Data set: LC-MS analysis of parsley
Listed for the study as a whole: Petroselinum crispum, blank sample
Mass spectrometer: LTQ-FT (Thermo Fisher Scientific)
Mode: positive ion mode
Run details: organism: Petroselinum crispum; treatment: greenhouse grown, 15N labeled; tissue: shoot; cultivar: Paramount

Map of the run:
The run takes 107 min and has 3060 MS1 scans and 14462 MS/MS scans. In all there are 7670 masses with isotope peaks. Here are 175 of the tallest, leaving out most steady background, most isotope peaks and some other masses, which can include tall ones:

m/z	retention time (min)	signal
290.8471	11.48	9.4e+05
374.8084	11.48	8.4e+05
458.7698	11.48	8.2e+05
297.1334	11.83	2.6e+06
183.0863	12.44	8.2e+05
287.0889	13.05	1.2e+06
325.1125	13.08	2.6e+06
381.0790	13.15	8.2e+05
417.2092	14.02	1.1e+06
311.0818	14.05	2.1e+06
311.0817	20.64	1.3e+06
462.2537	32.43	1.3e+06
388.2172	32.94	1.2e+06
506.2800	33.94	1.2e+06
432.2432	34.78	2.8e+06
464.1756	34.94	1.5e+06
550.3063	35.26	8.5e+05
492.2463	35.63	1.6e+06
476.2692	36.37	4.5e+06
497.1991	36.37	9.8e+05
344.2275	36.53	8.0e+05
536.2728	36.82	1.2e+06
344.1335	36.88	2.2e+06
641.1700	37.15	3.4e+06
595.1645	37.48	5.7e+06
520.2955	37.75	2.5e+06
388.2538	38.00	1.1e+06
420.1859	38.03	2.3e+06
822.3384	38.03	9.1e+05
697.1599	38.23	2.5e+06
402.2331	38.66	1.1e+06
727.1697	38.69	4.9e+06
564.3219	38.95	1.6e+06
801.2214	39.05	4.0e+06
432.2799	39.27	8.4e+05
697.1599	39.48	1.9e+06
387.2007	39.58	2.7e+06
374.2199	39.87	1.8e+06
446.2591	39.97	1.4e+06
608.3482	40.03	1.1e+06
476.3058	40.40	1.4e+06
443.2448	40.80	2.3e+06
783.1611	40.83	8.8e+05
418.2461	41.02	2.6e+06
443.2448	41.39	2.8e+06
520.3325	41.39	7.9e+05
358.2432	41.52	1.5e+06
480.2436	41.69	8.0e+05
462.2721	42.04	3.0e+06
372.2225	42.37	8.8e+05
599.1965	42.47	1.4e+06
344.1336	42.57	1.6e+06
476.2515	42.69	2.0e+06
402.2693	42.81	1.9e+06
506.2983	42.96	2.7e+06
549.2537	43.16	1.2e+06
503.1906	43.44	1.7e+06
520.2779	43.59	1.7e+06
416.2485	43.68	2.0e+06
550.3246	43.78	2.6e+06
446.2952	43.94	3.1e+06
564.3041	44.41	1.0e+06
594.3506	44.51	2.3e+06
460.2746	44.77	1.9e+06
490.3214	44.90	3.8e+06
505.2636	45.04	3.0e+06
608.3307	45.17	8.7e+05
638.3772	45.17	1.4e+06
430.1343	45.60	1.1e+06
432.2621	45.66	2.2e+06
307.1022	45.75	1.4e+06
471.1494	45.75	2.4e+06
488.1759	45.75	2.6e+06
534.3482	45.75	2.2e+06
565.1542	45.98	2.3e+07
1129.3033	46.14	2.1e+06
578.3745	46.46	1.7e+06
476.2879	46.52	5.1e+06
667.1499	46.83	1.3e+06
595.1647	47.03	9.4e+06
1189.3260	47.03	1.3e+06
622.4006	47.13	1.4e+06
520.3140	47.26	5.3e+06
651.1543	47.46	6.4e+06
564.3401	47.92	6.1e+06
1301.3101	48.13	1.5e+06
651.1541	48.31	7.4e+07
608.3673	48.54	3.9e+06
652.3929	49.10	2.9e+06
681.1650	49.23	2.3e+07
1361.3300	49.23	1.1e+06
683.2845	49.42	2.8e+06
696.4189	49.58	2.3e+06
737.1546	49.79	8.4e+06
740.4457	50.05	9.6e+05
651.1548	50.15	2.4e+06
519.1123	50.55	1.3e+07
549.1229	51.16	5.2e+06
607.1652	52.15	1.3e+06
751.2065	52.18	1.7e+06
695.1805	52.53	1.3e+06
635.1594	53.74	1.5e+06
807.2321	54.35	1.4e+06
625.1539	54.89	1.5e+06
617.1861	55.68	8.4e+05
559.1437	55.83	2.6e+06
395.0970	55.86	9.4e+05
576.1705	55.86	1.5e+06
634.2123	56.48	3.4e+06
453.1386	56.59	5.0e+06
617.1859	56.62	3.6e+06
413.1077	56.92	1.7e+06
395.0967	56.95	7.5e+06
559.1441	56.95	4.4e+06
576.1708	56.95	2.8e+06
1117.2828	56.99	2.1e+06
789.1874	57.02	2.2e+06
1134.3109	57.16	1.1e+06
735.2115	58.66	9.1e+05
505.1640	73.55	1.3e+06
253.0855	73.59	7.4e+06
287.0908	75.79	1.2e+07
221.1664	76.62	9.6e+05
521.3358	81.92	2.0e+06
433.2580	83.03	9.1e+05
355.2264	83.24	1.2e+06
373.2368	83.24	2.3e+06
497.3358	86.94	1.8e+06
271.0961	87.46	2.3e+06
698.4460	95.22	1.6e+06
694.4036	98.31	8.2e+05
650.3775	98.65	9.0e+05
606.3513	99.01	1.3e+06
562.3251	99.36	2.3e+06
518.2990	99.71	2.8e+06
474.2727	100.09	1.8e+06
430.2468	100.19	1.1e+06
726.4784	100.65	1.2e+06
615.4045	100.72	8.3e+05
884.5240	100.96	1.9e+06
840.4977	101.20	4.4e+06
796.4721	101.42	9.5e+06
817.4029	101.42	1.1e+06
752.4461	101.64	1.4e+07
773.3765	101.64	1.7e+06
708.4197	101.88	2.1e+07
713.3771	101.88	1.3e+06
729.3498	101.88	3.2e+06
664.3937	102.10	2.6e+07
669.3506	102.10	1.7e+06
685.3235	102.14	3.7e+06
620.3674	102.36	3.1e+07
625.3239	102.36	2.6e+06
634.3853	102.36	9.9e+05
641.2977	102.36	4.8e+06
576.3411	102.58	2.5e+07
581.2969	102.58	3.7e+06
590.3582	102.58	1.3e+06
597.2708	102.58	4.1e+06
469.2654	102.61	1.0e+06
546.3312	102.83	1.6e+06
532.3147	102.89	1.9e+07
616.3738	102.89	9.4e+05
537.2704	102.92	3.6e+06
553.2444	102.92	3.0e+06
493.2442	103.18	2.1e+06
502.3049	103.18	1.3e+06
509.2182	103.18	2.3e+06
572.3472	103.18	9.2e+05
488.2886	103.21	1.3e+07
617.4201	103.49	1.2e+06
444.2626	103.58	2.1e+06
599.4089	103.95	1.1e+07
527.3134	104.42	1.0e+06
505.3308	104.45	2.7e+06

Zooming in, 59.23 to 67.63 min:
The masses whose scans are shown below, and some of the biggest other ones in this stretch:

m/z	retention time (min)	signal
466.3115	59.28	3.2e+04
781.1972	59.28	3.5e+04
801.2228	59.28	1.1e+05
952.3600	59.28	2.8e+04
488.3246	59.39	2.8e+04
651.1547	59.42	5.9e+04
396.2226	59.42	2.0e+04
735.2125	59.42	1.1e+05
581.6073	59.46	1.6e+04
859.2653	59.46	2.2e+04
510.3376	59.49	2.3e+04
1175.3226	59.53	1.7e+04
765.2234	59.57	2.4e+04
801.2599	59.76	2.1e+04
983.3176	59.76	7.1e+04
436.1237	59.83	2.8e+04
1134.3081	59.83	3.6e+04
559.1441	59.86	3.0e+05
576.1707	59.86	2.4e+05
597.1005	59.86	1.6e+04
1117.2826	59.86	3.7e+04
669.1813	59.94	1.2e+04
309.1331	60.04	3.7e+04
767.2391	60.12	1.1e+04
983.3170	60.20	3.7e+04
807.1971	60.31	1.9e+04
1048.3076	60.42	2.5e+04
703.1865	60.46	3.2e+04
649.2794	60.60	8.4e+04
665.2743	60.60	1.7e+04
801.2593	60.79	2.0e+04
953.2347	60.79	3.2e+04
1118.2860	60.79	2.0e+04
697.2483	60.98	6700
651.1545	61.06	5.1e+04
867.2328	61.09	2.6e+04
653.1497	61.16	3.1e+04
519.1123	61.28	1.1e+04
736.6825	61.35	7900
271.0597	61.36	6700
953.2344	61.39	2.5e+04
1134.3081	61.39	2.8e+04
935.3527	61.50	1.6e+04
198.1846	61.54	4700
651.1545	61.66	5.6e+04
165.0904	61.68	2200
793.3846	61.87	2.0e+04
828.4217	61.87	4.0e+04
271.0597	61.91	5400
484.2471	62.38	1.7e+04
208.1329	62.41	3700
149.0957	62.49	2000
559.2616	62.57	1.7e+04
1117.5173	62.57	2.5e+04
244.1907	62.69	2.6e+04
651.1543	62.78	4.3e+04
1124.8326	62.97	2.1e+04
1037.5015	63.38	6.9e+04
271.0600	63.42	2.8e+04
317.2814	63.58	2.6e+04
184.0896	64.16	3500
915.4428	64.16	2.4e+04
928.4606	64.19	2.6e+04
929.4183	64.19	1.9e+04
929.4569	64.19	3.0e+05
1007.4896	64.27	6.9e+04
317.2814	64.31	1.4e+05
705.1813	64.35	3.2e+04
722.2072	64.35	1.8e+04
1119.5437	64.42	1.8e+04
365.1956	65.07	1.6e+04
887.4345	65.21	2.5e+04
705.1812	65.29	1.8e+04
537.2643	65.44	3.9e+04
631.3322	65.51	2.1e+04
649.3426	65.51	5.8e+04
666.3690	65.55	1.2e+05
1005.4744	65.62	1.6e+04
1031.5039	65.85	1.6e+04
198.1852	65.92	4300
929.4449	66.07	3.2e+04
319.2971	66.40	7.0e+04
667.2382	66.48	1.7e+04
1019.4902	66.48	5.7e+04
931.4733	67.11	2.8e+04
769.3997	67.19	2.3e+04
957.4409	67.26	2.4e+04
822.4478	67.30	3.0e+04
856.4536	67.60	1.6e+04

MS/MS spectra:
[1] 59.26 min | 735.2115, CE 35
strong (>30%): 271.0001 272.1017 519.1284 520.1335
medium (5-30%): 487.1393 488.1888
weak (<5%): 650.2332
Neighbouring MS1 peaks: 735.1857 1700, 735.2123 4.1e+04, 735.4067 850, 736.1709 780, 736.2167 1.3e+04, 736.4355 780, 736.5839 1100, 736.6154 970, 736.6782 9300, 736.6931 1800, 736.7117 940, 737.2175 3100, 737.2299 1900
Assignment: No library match. Candidate ion formulas, none certain: C45H32N2NaO7+, score 0.13.

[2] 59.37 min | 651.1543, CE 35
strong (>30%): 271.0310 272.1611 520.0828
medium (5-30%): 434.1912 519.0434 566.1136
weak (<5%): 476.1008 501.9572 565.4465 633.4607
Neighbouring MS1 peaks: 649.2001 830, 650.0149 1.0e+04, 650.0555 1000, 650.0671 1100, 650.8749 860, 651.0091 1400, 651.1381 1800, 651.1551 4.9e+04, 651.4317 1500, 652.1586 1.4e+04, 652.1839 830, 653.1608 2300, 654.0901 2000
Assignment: The ion is C29H31O17+. This scan alone may not settle the call.

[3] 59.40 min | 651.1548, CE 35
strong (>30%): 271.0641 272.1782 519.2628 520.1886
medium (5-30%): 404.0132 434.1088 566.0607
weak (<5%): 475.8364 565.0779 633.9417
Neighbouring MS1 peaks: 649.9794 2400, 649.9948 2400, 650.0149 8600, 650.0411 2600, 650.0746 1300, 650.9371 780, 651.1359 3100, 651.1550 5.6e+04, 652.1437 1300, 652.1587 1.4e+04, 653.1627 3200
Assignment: The ion is C29H31O17+. This scan alone may not settle the call.

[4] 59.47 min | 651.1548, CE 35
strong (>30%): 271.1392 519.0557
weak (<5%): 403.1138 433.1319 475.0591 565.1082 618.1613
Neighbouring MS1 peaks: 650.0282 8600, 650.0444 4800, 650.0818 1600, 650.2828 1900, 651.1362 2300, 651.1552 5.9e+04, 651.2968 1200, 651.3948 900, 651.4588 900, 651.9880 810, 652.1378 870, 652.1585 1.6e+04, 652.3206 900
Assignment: The ion is C29H31O17+. This scan alone may not settle the call.

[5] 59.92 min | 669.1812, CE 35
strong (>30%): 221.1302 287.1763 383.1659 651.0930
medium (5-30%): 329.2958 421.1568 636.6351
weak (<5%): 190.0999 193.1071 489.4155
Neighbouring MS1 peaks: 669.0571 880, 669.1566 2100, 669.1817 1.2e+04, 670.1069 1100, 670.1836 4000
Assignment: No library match. Candidate ion formulas, none certain: C25H39N2O15P2+, score 0.10.

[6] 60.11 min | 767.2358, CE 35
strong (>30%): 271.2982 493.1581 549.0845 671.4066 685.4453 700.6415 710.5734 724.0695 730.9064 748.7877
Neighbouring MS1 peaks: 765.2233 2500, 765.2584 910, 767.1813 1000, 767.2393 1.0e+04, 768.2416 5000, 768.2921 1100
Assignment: Tentative composition C33H44NaO19+. Some main peaks are unassigned, so the spectrum may be mixed.

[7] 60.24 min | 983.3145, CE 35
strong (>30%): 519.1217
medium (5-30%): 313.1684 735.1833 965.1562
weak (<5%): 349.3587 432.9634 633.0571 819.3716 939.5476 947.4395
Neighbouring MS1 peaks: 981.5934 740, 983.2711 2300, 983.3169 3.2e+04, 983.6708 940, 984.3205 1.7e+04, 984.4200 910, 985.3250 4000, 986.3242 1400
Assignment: Tentative composition C46H56NaO22+.

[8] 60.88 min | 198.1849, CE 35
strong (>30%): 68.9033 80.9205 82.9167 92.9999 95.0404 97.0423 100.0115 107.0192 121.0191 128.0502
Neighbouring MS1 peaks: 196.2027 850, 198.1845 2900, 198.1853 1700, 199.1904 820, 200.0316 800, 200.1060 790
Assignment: Tentative composition C12H24NO+. Some main peaks are unassigned, so the spectrum may be mixed.

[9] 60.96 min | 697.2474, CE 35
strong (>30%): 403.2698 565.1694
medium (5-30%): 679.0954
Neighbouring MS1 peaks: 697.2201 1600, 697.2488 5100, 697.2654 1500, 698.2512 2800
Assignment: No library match. Candidate ion formulas, none certain: C34H42NaO14+, score 0.20; C31H41N2O16+, score 0.08.

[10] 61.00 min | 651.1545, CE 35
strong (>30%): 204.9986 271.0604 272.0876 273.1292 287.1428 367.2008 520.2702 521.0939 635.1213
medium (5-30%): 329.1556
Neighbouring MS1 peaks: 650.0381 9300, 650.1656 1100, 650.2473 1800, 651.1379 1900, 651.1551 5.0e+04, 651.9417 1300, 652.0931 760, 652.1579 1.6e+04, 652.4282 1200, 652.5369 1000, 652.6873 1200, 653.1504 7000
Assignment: The ion is C29H31O17+. This scan alone may not settle the call.
Peak assignments: m/z 204.9986 C6H5O8+ | m/z 271.0604 C15H11O5+ | m/z 287.1428 C21H19O+ | m/z 521.0939 C23H21O14+

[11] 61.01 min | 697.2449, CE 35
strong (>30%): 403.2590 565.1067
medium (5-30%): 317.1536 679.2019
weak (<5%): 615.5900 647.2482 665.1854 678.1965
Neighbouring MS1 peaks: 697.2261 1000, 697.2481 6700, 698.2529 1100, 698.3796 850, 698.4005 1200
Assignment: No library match. Candidate ion formulas, none certain: C31H41N2O16+, score 0.19; C32H45N2O11S2+, score 0.08.

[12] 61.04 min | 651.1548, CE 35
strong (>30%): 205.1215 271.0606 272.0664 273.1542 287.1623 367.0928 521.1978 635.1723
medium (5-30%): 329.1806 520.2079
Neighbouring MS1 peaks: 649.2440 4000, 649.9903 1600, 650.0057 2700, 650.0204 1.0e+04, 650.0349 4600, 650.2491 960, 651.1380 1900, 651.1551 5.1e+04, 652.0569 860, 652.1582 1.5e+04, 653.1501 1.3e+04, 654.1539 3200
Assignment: The ion is C29H31O17+. This scan alone may not settle the call.

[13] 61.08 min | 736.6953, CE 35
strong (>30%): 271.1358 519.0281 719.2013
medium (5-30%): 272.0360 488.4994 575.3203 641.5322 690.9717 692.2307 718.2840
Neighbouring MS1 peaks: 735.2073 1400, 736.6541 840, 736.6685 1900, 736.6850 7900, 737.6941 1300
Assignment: Tentative composition C50H90NO2+. Some main peaks are unassigned, so the spectrum may be mixed.

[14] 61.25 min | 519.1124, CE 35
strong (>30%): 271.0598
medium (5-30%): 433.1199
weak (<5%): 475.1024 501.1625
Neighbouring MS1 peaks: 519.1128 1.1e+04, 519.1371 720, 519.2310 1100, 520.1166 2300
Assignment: [M+H]+ of C24H22O13; a weak lead is O=C(O)CC(=O)OCC1OC(Oc2cc(O)c3c(=O)cc(-c4ccc(O)cc4)oc3c2)C(O)C(O)C1O or something close to it.
Peak assignments: m/z 271.0598 C15H11O5+
Candidates, with the chance of each: 28% O=C(O)CC(=O)OCC1OC(Oc2cc(O)c3c(=O)cc(-c4ccc(O)cc4)oc3c2)C(O)C(O)C1O as [M+H]+ | 12% Malonylgenistin, O=C(O)CC(=O)OCC1OC(Oc2cc(O)c3c(=O)c(-c4ccc(O)cc4)coc3c2)C(O)C(O)C1O as [M+H]+ | 5% Pelargonidin 3-O-(6-O-malonyl-glucoside), O=C(O)CC(=O)OCC1OC(Oc2cc3c(O)cc(O)cc3[o+]c2-c2ccc(O)cc2)C(O)C(O)C1O as [M]+ | 55% none of these

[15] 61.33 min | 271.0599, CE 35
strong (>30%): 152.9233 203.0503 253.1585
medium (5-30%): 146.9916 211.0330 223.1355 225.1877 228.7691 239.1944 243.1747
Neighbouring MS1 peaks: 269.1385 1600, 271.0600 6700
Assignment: Tentative composition C15H11O5+. This scan alone may not settle the call.

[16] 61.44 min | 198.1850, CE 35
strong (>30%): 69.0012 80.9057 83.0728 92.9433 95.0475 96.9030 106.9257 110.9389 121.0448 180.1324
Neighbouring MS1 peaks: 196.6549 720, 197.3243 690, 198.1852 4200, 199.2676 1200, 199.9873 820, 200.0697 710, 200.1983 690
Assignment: Tentative composition C12H24NO+. Some main peaks are unassigned, so the spectrum may be mixed.

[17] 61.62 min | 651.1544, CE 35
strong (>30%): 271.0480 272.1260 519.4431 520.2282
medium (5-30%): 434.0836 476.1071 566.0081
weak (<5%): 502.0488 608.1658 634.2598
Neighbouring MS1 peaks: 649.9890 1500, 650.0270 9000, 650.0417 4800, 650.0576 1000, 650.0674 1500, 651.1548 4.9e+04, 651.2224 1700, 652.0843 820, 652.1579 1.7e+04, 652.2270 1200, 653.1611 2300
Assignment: The ion is C29H31O17+. This scan alone may not settle the call. Some main peaks are unassigned, so the spectrum may be mixed.

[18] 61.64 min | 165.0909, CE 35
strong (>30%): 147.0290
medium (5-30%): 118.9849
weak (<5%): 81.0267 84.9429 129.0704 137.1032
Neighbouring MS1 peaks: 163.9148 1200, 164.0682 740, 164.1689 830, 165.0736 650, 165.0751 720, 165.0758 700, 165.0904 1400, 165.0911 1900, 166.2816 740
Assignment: Tentative composition C10H13O2+. Some main peaks are unassigned, so the spectrum may be mixed. The spectrum may be mixed.

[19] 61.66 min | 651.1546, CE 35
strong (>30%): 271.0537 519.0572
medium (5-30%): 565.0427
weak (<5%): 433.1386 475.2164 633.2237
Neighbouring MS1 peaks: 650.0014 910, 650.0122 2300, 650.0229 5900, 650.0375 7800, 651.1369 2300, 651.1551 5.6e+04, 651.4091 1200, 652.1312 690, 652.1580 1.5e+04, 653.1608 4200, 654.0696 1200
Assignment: The ion is C29H31O17+. This scan alone may not settle the call.
Peak assignments: m/z 519.0572 C26H15O12+

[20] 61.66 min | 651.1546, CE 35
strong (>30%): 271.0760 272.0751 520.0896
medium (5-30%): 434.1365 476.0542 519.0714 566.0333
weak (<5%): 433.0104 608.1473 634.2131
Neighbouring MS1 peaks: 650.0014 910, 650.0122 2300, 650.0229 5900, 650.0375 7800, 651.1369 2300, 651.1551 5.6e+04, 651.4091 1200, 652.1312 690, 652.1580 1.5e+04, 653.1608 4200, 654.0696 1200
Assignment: The ion is C29H31O17+. This scan alone may not settle the call.

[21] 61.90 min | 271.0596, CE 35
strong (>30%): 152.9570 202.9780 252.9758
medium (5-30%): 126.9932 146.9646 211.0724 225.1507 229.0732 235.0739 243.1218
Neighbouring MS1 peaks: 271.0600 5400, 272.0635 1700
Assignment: Tentative composition C15H11O5+. Possibly formed in the source. Some main peaks are unassigned, so the spectrum may be mixed.

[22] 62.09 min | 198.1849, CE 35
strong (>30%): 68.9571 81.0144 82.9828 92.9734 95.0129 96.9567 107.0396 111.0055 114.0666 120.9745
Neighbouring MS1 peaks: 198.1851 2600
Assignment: Tentative composition C12H24NO+. Some main peaks are unassigned, so the spectrum may be mixed.

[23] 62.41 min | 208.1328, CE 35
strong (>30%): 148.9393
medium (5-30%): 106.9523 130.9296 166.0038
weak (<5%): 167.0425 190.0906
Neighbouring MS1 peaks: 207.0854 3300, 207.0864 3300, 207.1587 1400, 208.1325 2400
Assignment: Tentative composition C12H18NO2+. Some main peaks are unassigned, so the spectrum may be mixed.

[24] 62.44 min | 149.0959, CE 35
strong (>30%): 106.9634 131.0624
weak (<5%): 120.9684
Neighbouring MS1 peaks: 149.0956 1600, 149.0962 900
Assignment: Tentative composition C10H13O+. Some main peaks are unassigned, so the spectrum may be mixed.

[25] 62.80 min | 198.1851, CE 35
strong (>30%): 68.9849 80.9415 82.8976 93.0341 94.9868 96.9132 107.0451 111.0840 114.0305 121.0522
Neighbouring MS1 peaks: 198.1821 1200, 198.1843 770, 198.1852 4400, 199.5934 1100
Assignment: Tentative composition C12H24NO+. Some main peaks are unassigned, so the spectrum may be mixed.

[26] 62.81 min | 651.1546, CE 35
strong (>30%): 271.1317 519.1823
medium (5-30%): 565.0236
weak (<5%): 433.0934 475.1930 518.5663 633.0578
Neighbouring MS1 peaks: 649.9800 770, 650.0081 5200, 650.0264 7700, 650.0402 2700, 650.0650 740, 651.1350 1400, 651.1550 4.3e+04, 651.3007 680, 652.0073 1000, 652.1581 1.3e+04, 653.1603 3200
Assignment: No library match. Candidate ion formulas, none certain: C23H32N4O16P+, score 0.12.

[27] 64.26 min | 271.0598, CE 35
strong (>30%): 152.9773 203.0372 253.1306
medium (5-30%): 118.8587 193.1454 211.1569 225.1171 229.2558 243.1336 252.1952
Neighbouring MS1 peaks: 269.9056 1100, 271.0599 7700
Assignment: Tentative composition C15H11O5+. This scan alone may not settle the call. Some main peaks are unassigned, so the spectrum may be mixed.

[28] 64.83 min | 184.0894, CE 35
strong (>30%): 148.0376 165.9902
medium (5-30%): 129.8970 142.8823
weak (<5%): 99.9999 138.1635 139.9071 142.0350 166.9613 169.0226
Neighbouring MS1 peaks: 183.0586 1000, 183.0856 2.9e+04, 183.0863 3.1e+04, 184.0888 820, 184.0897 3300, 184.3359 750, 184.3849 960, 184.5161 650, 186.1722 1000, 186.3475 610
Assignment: Tentative composition C6H15O6+. What was isolated is the M+1 isotope of that ion.

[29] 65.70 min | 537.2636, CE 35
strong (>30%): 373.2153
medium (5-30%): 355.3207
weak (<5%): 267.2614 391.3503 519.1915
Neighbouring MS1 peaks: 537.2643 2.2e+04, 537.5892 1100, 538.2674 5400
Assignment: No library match. Candidate ion formulas, none certain: C26H42N4O4PS+, score 0.22.

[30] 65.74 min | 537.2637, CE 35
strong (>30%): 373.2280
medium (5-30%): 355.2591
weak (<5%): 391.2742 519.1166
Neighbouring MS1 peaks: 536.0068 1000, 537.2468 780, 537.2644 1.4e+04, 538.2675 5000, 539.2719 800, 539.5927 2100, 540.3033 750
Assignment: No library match. Candidate ion formulas, none certain: C27H41N2O7S+, score 0.09.

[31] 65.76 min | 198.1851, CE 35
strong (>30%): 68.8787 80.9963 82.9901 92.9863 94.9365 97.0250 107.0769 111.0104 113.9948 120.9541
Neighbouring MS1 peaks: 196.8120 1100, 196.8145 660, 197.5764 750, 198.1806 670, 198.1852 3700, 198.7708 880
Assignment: Tentative composition C12H24NO+. Some main peaks are unassigned, so the spectrum may be mixed.

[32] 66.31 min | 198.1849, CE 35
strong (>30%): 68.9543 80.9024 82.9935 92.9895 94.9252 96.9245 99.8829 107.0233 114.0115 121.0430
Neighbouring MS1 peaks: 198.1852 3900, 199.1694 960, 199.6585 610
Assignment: Tentative composition C12H24NO+. Some main peaks are unassigned, so the spectrum may be mixed.

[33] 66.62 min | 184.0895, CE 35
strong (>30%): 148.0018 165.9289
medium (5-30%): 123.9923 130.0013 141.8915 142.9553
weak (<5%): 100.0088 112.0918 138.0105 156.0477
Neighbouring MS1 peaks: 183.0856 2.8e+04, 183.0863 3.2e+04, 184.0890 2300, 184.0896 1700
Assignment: Tentative composition C6H15O6+. What was isolated is the M+1 isotope of that ion.

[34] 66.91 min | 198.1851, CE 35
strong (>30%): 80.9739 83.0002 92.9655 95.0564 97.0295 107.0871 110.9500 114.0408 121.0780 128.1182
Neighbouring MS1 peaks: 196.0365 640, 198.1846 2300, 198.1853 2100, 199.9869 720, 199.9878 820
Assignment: Tentative composition C12H24NO+. Some main peaks are unassigned, so the spectrum may be mixed.

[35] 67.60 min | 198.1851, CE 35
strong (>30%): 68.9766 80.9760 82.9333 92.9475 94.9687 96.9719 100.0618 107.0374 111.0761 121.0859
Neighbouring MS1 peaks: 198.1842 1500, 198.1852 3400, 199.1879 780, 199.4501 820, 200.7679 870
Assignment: Tentative composition C12H24NO+. Some main peaks are unassigned, so the spectrum may be mixed.

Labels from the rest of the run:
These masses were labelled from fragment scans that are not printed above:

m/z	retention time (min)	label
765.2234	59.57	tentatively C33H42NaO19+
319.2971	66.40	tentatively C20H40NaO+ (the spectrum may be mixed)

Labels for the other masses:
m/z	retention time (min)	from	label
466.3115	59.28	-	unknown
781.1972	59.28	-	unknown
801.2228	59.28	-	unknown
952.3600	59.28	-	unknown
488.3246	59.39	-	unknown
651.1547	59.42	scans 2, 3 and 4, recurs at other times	probably C29H31O17+ (perhaps background, or a peak's tail)
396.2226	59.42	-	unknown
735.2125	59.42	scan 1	unknown
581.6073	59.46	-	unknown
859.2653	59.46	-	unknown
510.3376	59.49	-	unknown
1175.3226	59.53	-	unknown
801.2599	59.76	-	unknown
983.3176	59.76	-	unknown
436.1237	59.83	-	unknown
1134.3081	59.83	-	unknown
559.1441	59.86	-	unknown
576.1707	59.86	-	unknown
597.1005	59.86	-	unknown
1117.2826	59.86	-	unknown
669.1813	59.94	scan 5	unknown
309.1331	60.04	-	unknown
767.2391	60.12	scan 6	tentatively C33H44NaO19+ (the spectrum may be mixed)
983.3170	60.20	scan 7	tentatively C46H56NaO22+
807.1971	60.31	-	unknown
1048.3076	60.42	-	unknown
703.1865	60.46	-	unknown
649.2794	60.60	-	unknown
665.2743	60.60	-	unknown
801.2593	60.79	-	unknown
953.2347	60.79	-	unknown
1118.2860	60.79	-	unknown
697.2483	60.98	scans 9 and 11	unknown
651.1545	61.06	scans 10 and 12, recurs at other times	probably C29H31O17+ (perhaps background, or a peak's tail)
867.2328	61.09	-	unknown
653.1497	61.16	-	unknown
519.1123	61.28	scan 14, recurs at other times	tentatively O=C(O)CC(=O)OCC1OC(Oc2cc(O)c3c(=O)cc(-c4ccc(O)cc4)oc3c2)C(O)C(O)C1O or an isomer, C24H22O13 [M+H]+ (perhaps background, or a peak's tail)
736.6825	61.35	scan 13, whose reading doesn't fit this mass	unknown
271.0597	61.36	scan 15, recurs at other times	tentatively C15H11O5+ (perhaps background, or a peak's tail)
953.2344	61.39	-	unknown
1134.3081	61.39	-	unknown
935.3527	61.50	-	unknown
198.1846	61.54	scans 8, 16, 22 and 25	tentatively C12H24NO+ (the spectrum may be mixed)
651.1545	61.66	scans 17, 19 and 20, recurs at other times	probably C29H31O17+ (the spectrum may be mixed) (perhaps background, or a peak's tail)
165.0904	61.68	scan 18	tentatively C10H13O2+ (the spectrum may be mixed)
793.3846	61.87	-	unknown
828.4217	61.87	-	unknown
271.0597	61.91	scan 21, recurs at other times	tentatively C15H11O5+ (the spectrum may be mixed) (perhaps background, or a peak's tail)
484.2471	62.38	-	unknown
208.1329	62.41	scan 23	tentatively C12H18NO2+ (the spectrum may be mixed)
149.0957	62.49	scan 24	tentatively C10H13O+ (the spectrum may be mixed)
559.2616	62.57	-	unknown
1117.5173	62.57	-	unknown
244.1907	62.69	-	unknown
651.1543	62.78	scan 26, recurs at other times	unknown (perhaps background, or a peak's tail)
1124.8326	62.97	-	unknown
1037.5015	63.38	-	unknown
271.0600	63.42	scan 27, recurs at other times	tentatively C15H11O5+ (the spectrum may be mixed) (perhaps background, or a peak's tail)
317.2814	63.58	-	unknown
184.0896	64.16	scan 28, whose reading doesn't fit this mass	unknown
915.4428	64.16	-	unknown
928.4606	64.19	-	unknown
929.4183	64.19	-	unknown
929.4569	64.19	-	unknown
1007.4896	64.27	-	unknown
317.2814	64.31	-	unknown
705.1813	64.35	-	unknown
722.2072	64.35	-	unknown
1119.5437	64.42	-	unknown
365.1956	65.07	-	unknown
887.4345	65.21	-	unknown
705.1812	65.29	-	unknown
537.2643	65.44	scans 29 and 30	unknown
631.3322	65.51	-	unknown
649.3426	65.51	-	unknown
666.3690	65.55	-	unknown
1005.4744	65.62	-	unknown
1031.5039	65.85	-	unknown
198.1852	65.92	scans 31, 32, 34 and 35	tentatively C12H24NO+ (the spectrum may be mixed)
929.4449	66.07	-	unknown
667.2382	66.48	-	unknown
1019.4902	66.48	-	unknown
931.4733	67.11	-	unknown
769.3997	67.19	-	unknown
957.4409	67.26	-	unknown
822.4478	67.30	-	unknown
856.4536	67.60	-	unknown